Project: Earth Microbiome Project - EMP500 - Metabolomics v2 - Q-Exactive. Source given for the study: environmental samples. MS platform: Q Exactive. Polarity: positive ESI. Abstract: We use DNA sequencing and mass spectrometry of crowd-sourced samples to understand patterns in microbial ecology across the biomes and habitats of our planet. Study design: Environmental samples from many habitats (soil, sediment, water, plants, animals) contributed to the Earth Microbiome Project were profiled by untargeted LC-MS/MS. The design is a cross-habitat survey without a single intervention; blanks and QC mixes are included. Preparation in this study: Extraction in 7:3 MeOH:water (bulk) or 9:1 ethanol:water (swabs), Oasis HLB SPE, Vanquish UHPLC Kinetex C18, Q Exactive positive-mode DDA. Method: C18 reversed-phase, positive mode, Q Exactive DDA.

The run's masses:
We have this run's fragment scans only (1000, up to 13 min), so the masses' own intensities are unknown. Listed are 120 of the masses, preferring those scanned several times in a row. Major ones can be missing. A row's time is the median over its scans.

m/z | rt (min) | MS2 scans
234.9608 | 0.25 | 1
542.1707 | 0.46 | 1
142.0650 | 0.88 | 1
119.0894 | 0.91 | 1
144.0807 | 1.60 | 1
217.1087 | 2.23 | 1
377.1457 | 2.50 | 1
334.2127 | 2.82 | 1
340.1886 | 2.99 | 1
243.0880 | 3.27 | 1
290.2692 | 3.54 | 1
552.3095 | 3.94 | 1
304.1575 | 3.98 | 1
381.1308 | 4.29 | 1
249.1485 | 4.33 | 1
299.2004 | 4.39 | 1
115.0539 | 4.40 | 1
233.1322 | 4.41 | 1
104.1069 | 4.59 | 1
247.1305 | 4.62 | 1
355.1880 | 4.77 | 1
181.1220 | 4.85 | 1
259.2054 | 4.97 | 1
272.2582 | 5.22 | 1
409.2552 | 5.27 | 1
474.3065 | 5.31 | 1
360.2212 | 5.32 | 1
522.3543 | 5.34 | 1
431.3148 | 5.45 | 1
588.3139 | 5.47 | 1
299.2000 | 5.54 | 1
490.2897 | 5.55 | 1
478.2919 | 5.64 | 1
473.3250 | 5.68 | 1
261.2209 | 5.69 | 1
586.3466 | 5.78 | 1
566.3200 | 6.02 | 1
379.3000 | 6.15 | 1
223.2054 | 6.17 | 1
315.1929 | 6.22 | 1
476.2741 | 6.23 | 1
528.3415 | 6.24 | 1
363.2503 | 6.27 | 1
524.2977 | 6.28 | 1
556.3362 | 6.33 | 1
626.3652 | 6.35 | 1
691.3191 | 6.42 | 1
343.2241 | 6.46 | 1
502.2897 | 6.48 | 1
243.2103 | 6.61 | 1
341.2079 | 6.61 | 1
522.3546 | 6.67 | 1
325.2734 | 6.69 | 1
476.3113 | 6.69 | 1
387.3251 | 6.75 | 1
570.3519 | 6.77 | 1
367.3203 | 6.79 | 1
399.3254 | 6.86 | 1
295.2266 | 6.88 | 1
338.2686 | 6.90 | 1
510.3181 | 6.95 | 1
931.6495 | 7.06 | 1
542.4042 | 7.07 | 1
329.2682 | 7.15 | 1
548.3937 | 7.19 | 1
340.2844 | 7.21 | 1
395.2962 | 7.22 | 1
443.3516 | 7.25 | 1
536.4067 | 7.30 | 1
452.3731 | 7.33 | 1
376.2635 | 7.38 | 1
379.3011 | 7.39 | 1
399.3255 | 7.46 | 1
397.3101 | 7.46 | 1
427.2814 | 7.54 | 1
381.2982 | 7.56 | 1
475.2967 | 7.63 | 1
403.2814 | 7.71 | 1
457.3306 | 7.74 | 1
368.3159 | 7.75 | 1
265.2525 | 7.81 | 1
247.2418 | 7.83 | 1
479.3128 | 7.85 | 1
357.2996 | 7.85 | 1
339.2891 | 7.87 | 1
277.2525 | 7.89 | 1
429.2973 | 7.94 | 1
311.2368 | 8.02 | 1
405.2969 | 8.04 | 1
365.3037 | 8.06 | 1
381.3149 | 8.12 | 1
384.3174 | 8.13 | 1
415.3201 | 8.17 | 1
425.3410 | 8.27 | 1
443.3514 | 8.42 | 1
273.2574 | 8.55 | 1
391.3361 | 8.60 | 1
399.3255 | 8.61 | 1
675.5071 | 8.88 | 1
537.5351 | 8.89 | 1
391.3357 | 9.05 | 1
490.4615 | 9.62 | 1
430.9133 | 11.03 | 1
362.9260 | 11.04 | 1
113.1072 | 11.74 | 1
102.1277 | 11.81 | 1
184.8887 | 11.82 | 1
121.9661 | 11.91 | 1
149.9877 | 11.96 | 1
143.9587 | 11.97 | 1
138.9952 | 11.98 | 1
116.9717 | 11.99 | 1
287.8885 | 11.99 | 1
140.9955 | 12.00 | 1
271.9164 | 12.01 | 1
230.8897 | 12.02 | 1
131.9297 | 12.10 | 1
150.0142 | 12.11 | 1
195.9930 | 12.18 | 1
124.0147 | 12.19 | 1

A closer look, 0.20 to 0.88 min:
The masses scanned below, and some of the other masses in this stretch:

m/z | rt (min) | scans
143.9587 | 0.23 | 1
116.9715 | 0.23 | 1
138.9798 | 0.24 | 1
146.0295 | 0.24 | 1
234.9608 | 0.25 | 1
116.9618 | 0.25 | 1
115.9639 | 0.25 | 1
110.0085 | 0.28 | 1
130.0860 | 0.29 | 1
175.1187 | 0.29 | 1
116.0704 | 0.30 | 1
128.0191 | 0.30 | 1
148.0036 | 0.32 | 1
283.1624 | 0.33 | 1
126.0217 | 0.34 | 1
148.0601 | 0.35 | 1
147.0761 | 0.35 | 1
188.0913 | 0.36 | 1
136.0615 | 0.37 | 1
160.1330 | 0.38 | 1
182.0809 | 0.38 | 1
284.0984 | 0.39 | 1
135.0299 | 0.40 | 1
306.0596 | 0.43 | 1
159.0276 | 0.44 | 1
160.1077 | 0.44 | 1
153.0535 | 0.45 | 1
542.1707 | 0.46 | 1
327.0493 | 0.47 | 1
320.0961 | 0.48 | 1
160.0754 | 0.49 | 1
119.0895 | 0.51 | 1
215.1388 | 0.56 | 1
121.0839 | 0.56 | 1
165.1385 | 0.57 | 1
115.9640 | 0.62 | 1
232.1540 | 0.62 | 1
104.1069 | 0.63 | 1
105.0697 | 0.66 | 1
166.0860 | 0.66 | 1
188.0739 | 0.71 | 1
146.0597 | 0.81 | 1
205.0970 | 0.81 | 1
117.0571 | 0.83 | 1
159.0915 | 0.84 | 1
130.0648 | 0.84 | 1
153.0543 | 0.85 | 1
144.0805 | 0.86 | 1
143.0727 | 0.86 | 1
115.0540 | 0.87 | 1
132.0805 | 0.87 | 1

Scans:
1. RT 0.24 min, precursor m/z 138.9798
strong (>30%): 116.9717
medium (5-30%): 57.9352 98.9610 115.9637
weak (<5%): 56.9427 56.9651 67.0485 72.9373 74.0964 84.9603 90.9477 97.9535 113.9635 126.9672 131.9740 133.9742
Likely inorganic or metal-containing ion.

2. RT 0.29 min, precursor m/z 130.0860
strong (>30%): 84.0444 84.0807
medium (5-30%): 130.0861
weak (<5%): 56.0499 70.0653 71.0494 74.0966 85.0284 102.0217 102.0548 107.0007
[M+H]+ of C6H11NO2; best candidate, uncertain: Pipecolic acid, O=C(O)C1CCCCN1. Likely class: Carboxylic acids and derivatives.
Structure candidates for C6H11NO2 [M+H]+, most likely first:
Pipecolic acid, O=C(O)C1CCCCN1, p=70%
other, p=30%
Assigned peaks:
70.0653 = C4H8N+ (C2H4O2 lost)
84.0444 = C4H6NO+ (C2H6O lost)
84.0807 = C5H10N+ (CH2O2 lost)
130.0861 = C6H12NO2+ precursor

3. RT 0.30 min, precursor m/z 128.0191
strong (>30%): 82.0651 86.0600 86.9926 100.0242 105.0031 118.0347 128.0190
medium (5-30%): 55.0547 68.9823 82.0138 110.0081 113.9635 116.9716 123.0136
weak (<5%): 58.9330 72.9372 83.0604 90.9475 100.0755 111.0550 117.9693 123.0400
Probably not a sample metabolite as such: magnesium adduct ion, MgC3H6NO3+.

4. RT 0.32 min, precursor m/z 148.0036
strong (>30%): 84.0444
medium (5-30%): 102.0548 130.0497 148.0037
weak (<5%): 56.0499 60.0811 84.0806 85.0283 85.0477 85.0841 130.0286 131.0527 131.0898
Tentative composition C2H7NNaO3S+. This ion alone may not settle the call. Some main peaks are unassigned, so the spectrum may be mixed.

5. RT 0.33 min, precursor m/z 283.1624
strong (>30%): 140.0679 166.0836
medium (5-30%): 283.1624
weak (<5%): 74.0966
Tentative composition C12H24N2NaO4+. This ion alone may not settle the call.
Assigned peaks:
140.0679 = C5H11NNaO2+ (C7H13NO2 lost)
166.0836 = C7H13NNaO2+ (C5H11NO2 lost)
283.1624 = C12H24N2NaO4+ precursor

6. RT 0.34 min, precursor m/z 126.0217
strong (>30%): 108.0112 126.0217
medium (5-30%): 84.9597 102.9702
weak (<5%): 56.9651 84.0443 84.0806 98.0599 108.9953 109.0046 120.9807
[M+H]+ of C2H7NO3S: Taurine, NCCS(=O)(=O)O, or an isomer much like it. Likely class: Organic sulfonic acids and derivatives.
Structure candidates for C2H7NO3S [M+H]+, most likely first:
Taurine, NCCS(=O)(=O)O, p=48%
other, p=52%
Assigned peaks:
108.0112 = C2H6NO2S+ (H2O lost)
108.9953 = C2H5O3S+ (NH3 lost)
126.0217 = C2H8NO3S+ precursor

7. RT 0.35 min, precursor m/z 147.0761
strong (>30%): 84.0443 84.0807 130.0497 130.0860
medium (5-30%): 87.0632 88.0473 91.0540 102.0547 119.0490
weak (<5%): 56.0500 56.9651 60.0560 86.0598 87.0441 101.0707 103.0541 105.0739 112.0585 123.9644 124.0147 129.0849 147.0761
Ion formula C5H11N2O3+; adduct and structure open.

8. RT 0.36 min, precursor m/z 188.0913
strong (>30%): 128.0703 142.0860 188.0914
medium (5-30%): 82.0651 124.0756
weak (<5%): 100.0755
Likely formula C8H13NO4 ([M+H]+, ion C8H14NO4+).
Structure candidates for C8H13NO4 [M+H]+, most likely first:
1-(2-carboxyethyl)pyrrolidine-2-carboxylic acid, O=C(O)CCN1CCCC1C(=O)O, p=50%
other, p=50%
Assigned peaks:
82.0651 = C5H8N+ (C3H6O4 lost)
124.0756 = C7H10NO+ (CH2O2 + H2O lost)
128.0703 = C6H10NO2+ (C2H4O2 lost)
142.0860 = C7H12NO2+ (CH2O2 lost)
188.0914 = C8H14NO4+ precursor

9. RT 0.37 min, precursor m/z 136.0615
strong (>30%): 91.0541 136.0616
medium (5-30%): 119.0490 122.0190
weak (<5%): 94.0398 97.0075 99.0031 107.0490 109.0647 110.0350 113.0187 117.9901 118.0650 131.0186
Ion formula C5H6N5+; adduct and structure open.

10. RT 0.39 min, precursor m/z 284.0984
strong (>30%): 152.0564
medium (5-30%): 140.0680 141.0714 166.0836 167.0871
[M+H]+ of C10H13N5O5; best candidate, uncertain: Guanosine, Nc1nc2c(ncn2C2OC(CO)C(O)C2O)c(=O)[nH]1. Likely class: Purine nucleosides. A better scan would help confirm this.
Structure candidates for C10H13N5O5 [M+H]+, most likely first:
Guanosine, Nc1nc2c(ncn2C2OC(CO)C(O)C2O)c(=O)[nH]1, p=62%
other, p=38%
Assigned peaks:
152.0564 = C5H6N5O+ (C5H8O4 lost)

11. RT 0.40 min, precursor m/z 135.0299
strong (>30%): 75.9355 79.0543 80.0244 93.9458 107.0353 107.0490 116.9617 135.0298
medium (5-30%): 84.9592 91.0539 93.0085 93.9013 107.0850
Tentative composition C5H3N4O+. This ion alone may not settle the call. Some main peaks are unassigned, so the spectrum may be mixed.

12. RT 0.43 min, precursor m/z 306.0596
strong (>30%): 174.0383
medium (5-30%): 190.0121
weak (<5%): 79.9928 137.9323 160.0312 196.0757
Tentative composition C10H13KN5O4+. This ion alone may not settle the call.
Assigned peaks:
190.0121 = C5H5KN5O+ (C5H8O3 lost)

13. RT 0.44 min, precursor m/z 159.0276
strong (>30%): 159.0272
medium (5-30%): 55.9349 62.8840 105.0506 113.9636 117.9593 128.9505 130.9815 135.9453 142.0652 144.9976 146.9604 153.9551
Likely inorganic or metal-containing ion.

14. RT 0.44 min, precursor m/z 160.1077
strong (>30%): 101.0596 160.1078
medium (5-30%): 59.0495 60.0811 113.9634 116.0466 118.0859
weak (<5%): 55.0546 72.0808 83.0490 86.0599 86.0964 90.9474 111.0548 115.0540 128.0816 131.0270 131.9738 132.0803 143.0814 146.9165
Likely formula C6H13N3O2 ([M+H]+, ion C6H14N3O2+). Likely class: Carboxylic acids and derivatives.
Structure candidates for C6H13N3O2 [M+H]+, most likely first:
Guanidinobutyric acid methyl ester, COC(=O)CCCNC(=N)N, p=47%
other, p=53%
Assigned peaks:
55.0546 = C4H7+ (C2H7N3O2 lost)
59.0495 = C3H7O+ (C3H7N3O lost)
60.0811 = C3H10N+ (C3H4N2O2 lost)
101.0596 = C5H9O2+ (CH5N3 lost)
118.0859 = C5H12NO2+ (CH2N2 lost)
160.1078 = C6H14N3O2+ precursor

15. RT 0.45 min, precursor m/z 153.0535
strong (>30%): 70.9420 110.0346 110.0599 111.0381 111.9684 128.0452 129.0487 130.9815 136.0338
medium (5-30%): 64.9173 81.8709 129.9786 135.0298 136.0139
Low-mass fragments fit 110.0346 C4H4N3O+.

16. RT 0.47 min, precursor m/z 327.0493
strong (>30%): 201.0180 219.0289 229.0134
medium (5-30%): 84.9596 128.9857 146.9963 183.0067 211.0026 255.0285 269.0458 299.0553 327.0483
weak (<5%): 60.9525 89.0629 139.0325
Likely metal adduct ion.

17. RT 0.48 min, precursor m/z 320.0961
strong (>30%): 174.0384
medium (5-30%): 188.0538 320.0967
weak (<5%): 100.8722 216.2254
[M+Na]+ of C11H15N5O5; a weak lead is 2-O-Methylguanosine, COC1C(O)C(CO)OC1n1cnc2c(=O)[nH]c(N)nc21 or something close to it.
Structure candidates for C11H15N5O5 [M+Na]+, most likely first:
2-O-Methylguanosine, COC1C(O)C(CO)OC1n1cnc2c(=O)[nH]c(N)nc21, p=24%
CC1(O)C(O)C(CO)OC1n1cnc2c(=O)[nH]c(N)nc21, p=11%
3'-O-Methylguanosine, COC1C(CO)OC(n2cnc3c(=O)nc(N)[nH]c32)C1O, p=8%
other, p=57%
Assigned peaks:
174.0384 = C5H5N5NaO+ (C6H10O4 lost)
188.0538 = C6H7N5NaO+ (C5H8O4 lost)
320.0967 = C11H15N5NaO5+ precursor

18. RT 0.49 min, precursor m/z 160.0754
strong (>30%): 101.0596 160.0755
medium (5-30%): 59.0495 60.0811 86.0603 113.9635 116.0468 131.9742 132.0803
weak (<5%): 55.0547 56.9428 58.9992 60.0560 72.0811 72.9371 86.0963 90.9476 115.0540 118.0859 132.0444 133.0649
Tentative composition C10H10NO+.

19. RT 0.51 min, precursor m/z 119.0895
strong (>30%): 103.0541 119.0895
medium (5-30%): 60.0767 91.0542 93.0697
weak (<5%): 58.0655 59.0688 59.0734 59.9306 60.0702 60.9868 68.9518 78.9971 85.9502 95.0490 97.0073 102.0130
No confident match or formula.

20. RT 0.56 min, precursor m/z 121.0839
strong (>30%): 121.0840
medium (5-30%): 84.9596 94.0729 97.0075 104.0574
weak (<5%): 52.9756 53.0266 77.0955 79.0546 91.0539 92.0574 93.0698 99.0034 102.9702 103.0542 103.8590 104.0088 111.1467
Ion formula C8H10N+; adduct and structure open. What was isolated is the M+1 isotope of that ion.

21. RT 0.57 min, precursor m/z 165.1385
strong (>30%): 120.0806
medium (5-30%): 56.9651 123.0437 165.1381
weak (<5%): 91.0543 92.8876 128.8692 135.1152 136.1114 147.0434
Likely formula C10H16N2 ([M+H]+, ion C10H17N2+).
Structure candidates for C10H16N2 [M+H]+, most likely first:
2-[(dimethylamino)methyl]-3-methylaniline, Cc1cccc(N)c1CN(C)C, p=11%
2-[(dimethylamino)methyl]-5-methylaniline, Cc1ccc(CN(C)C)c(N)c1, p=4%
other, p=85%
Assigned peaks:
120.0806 = C8H10N+ (C2H7N lost)
165.1381 = C10H17N2+ precursor

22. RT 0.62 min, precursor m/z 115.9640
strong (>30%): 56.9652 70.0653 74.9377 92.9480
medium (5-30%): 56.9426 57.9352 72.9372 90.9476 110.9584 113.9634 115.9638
Probably not a sample metabolite as such: nickel adduct ion, NiC2H4NO+. A better scan would help confirm this.

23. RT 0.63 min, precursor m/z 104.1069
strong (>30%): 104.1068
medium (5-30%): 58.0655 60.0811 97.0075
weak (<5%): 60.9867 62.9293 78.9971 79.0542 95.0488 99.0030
Ion formula C5H14NO+; adduct and structure open.

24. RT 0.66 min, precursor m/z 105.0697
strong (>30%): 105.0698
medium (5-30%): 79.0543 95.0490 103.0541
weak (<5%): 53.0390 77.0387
Ion formula C8H9+; adduct and structure open.

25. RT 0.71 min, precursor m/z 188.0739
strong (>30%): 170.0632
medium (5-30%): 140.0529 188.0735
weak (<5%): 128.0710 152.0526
Likely formula C8H13NO2S ([M+H]+, ion C8H14NO2S+). Likely class: Azoles.
Assigned peaks:
140.0529 = C7H10NS+ (CH4O2 lost)
170.0632 = C8H12NOS+ (H2O lost)
188.0735 = C8H14NO2S+ precursor

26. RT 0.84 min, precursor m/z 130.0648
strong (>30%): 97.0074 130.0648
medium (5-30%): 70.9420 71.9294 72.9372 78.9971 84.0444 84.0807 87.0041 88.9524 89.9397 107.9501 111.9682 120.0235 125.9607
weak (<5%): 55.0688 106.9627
Tentative composition C9H8N+. Some main peaks are unassigned, so the spectrum may be mixed.

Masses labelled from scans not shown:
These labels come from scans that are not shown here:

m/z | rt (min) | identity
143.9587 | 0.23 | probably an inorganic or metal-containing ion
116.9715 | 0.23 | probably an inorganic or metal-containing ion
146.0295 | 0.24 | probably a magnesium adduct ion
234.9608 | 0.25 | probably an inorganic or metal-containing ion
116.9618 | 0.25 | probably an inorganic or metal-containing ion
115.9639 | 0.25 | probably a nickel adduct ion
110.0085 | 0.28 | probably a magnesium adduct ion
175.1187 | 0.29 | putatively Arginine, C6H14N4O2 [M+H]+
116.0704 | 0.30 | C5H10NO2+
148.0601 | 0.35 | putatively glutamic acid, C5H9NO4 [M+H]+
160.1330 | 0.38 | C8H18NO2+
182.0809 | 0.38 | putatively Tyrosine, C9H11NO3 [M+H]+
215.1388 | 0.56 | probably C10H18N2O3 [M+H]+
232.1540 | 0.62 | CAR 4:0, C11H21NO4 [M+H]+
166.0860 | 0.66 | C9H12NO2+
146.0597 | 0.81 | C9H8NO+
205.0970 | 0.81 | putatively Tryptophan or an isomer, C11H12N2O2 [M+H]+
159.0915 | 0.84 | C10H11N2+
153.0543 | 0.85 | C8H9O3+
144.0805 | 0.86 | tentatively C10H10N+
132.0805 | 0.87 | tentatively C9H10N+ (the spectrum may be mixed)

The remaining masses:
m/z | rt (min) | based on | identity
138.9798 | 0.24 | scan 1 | probably an inorganic or metal-containing ion
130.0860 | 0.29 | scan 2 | tentatively Pipecolic acid, C6H11NO2 [M+H]+
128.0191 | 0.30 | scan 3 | probably a magnesium adduct ion
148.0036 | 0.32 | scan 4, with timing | probably [M+Na]+ of the molecule that gives 126.0217 (Taurine or an isomer)
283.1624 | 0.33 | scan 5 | tentatively C12H24N2NaO4+
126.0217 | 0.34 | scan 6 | Taurine or an isomer, C2H7NO3S [M+H]+
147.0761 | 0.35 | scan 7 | probably C5H11N2O3+
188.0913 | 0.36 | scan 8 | probably C8H13NO4 [M+H]+
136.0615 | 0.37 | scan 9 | probably C5H6N5+
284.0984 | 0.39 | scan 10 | tentatively Guanosine, C10H13N5O5 [M+H]+
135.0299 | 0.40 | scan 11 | tentatively C5H3N4O+ (the spectrum may be mixed)
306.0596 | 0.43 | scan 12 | tentatively C10H13KN5O4+
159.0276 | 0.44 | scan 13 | probably an inorganic or metal-containing ion
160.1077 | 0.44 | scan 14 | probably C6H13N3O2 [M+H]+
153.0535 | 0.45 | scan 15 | unknown
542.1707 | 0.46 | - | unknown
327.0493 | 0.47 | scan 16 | probably a metal adduct ion
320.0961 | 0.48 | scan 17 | tentatively 2-O-Methylguanosine or an isomer, C11H15N5O5 [M+Na]+
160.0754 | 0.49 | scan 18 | tentatively C10H10NO+
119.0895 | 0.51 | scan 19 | unknown
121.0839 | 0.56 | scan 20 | perhaps an isotope peak of C8H10N+
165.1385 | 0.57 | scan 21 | probably C10H16N2 [M+H]+
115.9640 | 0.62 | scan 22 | probably a nickel adduct ion
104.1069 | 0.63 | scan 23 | probably C5H14NO+
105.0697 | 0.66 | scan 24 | probably C8H9+
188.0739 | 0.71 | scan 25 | probably C8H13NO2S [M+H]+
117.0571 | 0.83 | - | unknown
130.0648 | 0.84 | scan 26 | tentatively C9H8N+ (the spectrum may be mixed)
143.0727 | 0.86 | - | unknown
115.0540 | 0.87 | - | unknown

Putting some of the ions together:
- At 0.34 min, 2 masses probably come from one molecule, Taurine or an isomer (C2H7NO3S): 126.0217 [M+H]+ and 148.0036 [M+Na]+.